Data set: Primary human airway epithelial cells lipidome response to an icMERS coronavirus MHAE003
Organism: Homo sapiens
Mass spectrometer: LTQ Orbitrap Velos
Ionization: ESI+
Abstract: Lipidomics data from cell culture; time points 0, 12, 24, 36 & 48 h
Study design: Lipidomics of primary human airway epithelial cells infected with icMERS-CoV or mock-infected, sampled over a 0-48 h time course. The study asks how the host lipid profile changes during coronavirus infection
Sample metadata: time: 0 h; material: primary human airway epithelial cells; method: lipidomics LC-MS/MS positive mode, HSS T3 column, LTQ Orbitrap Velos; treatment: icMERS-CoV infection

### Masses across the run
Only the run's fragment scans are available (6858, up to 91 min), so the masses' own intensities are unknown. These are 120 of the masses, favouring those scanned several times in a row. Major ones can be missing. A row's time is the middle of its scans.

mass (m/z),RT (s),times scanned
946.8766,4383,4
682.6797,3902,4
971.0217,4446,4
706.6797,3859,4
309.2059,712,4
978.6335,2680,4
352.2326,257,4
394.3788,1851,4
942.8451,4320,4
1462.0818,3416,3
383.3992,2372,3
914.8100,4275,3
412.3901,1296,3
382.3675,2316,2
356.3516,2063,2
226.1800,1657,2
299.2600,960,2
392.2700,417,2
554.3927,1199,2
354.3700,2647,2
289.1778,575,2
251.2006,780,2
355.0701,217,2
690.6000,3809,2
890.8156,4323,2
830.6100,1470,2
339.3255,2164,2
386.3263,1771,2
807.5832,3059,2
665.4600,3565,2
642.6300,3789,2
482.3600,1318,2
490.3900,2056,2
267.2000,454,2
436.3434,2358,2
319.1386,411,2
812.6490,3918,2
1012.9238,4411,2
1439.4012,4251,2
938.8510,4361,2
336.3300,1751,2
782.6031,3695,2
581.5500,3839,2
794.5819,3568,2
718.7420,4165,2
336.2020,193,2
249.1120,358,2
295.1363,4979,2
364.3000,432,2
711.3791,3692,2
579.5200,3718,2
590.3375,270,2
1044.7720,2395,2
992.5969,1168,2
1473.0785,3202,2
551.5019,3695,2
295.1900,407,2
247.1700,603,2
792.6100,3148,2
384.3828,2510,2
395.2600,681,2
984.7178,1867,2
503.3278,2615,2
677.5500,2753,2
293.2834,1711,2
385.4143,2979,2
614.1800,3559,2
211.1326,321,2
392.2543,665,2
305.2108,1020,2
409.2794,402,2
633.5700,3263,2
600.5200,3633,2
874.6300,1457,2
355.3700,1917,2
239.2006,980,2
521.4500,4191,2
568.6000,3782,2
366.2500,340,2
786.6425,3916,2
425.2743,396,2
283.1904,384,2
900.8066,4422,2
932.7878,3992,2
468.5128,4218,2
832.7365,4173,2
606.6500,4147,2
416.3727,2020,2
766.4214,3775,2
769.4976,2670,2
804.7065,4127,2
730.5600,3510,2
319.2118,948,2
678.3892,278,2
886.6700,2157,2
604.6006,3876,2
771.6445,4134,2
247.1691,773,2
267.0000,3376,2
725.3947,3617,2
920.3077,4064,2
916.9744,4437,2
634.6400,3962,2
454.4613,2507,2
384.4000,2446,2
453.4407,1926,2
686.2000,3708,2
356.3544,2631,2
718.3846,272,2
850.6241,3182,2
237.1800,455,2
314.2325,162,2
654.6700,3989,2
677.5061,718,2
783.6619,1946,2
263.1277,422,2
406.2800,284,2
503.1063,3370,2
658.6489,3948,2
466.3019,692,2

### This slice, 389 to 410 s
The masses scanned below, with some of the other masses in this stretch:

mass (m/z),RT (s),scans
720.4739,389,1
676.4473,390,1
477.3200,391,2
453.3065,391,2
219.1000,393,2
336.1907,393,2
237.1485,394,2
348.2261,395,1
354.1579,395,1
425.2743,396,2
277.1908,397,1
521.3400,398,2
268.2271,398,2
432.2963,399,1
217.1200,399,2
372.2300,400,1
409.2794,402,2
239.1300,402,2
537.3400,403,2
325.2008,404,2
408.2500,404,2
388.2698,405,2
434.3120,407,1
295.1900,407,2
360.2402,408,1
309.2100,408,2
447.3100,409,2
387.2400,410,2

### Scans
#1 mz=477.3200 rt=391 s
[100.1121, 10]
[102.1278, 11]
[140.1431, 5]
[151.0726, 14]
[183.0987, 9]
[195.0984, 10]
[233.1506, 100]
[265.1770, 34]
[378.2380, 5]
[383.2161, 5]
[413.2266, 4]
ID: Small ions: 140.1431 C9H18N+, 102.1278 C6H16N+, 100.1121 C6H14N+. No formula scored well. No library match.

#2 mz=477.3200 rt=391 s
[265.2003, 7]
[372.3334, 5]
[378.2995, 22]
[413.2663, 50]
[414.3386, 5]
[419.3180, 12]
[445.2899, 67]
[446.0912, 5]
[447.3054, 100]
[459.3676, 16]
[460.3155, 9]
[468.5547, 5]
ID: Peaks explained: 413.2663 C26H37O4+, 265.2003 C13H29O5+. Tentative composition C28H45O6+.

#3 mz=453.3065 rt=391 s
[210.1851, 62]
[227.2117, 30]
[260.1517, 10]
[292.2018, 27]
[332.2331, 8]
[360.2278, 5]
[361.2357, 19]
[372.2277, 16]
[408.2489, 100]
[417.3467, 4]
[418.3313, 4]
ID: Precursor loses C2H7N to 408.2489. Tentative formulas, best first: C23H41N4O5+, score 0.12. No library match.

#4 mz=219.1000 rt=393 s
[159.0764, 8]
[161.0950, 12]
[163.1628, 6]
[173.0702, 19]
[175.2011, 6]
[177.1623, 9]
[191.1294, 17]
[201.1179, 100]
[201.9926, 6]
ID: Composition C13H15O3+; not identified further. A better scan would help confirm this. Some main peaks are unassigned, so the spectrum may be mixed.

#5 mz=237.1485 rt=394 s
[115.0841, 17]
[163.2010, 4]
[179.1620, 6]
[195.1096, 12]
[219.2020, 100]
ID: Composition C14H21O3+; not identified further. A better scan would help confirm this. Some main peaks are unassigned, so the spectrum may be mixed.

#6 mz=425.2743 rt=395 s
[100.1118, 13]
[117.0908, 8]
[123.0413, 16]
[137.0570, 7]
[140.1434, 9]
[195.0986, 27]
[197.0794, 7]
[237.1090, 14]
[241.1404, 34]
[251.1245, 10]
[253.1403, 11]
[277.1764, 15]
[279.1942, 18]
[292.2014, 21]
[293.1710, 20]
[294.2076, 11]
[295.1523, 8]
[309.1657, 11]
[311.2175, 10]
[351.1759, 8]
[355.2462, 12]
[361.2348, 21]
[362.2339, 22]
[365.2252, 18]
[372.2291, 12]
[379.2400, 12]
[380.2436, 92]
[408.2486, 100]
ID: Precursor loses NH3 to 408.2486. Small ions: 140.1434 C9H18N+, 100.1118 C6H14N+. No formula scored well. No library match.

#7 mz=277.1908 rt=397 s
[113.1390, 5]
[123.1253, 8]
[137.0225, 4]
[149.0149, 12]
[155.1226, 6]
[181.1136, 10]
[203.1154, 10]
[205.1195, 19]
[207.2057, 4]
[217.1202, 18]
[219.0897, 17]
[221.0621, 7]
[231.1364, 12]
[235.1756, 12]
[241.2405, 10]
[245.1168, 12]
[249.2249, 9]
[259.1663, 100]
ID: Tentative composition C16H25N2O2+. A better scan would help confirm this. Some main peaks are unassigned, so the spectrum may be mixed.

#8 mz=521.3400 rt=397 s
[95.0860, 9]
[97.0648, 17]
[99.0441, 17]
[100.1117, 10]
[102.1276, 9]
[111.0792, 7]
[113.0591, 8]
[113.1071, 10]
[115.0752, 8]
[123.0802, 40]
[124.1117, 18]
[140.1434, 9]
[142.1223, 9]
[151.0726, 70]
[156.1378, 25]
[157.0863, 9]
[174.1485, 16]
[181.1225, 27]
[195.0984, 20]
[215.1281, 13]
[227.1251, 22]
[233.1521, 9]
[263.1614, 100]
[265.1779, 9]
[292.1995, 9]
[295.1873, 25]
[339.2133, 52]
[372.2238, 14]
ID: Small ions: 157.0863 C8H13O3+, 124.1117 C8H14N+, 113.1071 C6H13N2+, 102.1276 C6H16N+, 100.1117 C6H14N+. No formula scored well. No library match.

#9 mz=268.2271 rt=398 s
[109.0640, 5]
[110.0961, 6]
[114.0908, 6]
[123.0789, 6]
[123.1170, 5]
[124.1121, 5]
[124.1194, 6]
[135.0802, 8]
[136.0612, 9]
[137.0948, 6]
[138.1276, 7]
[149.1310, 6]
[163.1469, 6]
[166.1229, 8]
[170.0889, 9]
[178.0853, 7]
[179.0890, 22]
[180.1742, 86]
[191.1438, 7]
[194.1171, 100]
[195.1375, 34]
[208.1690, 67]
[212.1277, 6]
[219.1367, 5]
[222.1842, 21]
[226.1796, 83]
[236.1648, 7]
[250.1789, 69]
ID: Precursor loses C3H6 to 226.1796. Peaks explained: 226.1796 C13H24NO2+, 222.1842 C14H24NO+, 208.1690 C13H22NO+, 195.1375 C12H19O2+, 180.1742 C12H22N+, 166.1229 C10H16NO+. Tentative composition C16H30NO2+. Confidence 0.82.

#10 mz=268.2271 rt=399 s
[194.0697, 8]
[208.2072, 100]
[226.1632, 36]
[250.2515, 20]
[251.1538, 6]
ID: Precursor loses C2H4O2 to 208.2072. Tentative composition C16H30NO2+.

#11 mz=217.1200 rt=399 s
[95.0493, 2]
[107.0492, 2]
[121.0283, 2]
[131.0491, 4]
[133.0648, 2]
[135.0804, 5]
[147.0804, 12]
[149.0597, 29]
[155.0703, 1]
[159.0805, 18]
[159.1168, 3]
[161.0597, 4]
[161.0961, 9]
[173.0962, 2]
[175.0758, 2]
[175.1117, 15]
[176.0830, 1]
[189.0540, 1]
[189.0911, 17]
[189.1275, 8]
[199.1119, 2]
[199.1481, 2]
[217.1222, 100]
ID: Assigned ions: 189.0911 C12H13O2+, 159.0805 C11H11O+, 149.0597 C9H9O2+. Ion C14H17O2+, likely [M+H]+ of C14H16O2; structure open. Confidence 0.75.

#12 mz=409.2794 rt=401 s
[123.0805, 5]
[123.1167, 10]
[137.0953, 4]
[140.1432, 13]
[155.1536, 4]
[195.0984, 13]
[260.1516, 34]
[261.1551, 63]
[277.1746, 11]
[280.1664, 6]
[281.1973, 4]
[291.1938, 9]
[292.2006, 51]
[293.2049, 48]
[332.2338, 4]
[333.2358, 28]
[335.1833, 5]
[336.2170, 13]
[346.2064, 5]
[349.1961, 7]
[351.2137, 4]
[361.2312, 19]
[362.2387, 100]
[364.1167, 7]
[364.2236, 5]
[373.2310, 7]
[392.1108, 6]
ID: Small ions: 140.1432 C9H18N+, 123.1167 C9H15+. No formula scored well. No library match.

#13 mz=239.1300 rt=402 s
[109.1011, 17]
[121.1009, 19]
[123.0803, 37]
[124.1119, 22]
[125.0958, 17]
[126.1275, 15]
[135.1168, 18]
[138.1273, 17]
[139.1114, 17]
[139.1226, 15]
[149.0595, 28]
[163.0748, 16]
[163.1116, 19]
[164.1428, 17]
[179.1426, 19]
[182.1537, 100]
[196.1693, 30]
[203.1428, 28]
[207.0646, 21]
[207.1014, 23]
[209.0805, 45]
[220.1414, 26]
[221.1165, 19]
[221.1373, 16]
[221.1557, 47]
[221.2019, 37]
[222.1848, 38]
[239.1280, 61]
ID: Small ions: 164.1428 C11H18N+, 135.1168 C10H15+, 124.1119 C8H14N+, 121.1009 C9H13+, 109.1011 C8H13+. No formula scored well. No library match.

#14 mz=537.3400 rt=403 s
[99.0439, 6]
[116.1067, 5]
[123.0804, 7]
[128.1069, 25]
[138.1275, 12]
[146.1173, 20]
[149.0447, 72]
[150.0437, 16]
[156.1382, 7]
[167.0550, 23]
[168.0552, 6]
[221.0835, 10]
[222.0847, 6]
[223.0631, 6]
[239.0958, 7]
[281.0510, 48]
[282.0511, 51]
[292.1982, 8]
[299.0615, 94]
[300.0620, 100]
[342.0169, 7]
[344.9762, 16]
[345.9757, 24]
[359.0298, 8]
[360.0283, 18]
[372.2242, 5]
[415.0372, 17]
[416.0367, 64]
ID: Small ions: 168.0552 C10H6N3+, 138.1275 C9H16N+. No formula scored well. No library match.

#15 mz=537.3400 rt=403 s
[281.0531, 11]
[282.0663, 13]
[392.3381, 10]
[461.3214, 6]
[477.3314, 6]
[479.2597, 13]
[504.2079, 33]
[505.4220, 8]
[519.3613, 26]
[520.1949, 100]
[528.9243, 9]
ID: Reads as siloxane background ion. A better scan would help confirm this. Confidence 0.93.

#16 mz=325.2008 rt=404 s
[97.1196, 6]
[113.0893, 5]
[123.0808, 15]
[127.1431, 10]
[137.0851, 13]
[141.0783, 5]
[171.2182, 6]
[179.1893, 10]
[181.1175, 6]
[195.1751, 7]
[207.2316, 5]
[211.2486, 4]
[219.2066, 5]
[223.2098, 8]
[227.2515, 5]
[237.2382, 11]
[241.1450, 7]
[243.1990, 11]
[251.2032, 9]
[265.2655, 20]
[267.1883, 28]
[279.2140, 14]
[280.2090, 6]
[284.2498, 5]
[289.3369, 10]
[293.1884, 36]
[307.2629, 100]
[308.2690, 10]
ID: Composition C18H29O5+; not identified further. A better scan would help confirm this. Some main peaks are unassigned, so the spectrum may be mixed.

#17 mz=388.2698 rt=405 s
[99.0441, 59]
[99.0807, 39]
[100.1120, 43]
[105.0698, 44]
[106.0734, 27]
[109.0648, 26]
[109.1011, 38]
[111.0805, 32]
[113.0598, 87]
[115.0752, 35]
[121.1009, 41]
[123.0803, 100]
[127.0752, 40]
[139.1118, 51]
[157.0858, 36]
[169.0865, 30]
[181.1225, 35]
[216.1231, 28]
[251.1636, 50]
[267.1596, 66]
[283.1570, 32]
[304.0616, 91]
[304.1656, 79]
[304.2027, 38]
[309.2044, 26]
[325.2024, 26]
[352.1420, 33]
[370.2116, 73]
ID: Small ions: 139.1118 C9H15O+, 121.1009 C9H13+, 113.0598 C6H9O2+, 105.0698 C8H9+, 100.1120 C6H14N+. No formula scored well. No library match.

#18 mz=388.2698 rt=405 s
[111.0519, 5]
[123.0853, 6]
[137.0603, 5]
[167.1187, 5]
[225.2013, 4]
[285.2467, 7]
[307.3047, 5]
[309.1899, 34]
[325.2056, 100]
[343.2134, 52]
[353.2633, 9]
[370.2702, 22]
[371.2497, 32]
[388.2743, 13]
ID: Precursor loses C2H7N to 343.2134. Small ions: 137.0603 C8H9O2+. No formula scored well. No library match.

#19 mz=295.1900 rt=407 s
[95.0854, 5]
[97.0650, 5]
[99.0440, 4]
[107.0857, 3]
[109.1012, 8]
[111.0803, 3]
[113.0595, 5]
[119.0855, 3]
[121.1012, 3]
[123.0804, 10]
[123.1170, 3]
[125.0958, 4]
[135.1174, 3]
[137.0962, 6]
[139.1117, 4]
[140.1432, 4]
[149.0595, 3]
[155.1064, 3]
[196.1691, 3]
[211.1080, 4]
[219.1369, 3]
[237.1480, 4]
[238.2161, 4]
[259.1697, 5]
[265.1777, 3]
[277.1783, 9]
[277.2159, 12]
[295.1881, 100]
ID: Precursor loses 2 H2O to 259.1697. Assigned ions: 277.1783 C17H25O3+, 123.0804 C8H11O+, 109.1012 C8H13+. Composition C17H27O4+; not identified further. Confidence 0.98.

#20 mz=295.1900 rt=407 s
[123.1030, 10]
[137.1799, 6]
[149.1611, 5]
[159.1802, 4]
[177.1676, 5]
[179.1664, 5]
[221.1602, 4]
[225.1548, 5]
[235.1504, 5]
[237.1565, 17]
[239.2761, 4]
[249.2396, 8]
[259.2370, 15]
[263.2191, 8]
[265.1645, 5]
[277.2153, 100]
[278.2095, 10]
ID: Composition C17H27O4+; not identified further. A better scan would help confirm this. Some main peaks are unassigned, so the spectrum may be mixed.

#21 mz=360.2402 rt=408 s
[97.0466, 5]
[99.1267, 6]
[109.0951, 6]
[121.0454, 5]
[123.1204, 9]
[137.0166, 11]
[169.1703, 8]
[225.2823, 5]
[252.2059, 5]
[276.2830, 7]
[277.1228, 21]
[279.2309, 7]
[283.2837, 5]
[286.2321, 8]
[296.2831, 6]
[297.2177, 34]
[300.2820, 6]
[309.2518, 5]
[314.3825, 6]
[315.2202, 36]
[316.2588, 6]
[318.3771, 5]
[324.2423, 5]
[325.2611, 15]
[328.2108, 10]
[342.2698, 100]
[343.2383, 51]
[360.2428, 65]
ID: Precursor loses CH3NO to 315.2202. Small ions: 169.1703 C10H21N2+. No formula scored well. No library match.

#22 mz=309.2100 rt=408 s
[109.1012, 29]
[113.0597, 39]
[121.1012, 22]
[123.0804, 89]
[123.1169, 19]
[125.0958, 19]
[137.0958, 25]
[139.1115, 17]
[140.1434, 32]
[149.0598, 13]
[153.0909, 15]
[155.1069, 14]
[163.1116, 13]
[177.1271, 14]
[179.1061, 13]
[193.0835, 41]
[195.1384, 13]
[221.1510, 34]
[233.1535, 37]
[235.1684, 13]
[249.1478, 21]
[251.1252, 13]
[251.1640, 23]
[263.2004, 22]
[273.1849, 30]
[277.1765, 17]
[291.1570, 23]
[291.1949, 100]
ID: Small ions: 140.1434 C9H18N+, 123.1169 C9H15+, 121.1012 C9H13+, 109.1012 C8H13+. No formula scored well. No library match.

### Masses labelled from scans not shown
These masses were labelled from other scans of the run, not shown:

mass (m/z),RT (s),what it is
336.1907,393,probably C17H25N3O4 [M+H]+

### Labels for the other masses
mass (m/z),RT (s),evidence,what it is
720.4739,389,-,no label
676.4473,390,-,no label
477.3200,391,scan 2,tentatively C28H45O6+
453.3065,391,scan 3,no label
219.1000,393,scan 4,probably C13H15O3+ (the spectrum may be mixed)
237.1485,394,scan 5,probably C14H21O3+ (the spectrum may be mixed)
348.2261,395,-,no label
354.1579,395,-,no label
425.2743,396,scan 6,no label
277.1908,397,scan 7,tentatively C16H25N2O2+ (the spectrum may be mixed)
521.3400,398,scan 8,no label
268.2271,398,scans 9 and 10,tentatively C16H30NO2+
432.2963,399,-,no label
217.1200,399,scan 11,probably C14H16O2 [M+H]+
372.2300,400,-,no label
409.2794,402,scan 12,no label
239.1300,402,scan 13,no label
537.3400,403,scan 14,no label
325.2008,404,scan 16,probably C18H29O5+ (the spectrum may be mixed)
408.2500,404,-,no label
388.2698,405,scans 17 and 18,no label
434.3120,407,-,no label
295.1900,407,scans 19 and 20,C17H27O4+
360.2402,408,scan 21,no label
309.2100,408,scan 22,no label
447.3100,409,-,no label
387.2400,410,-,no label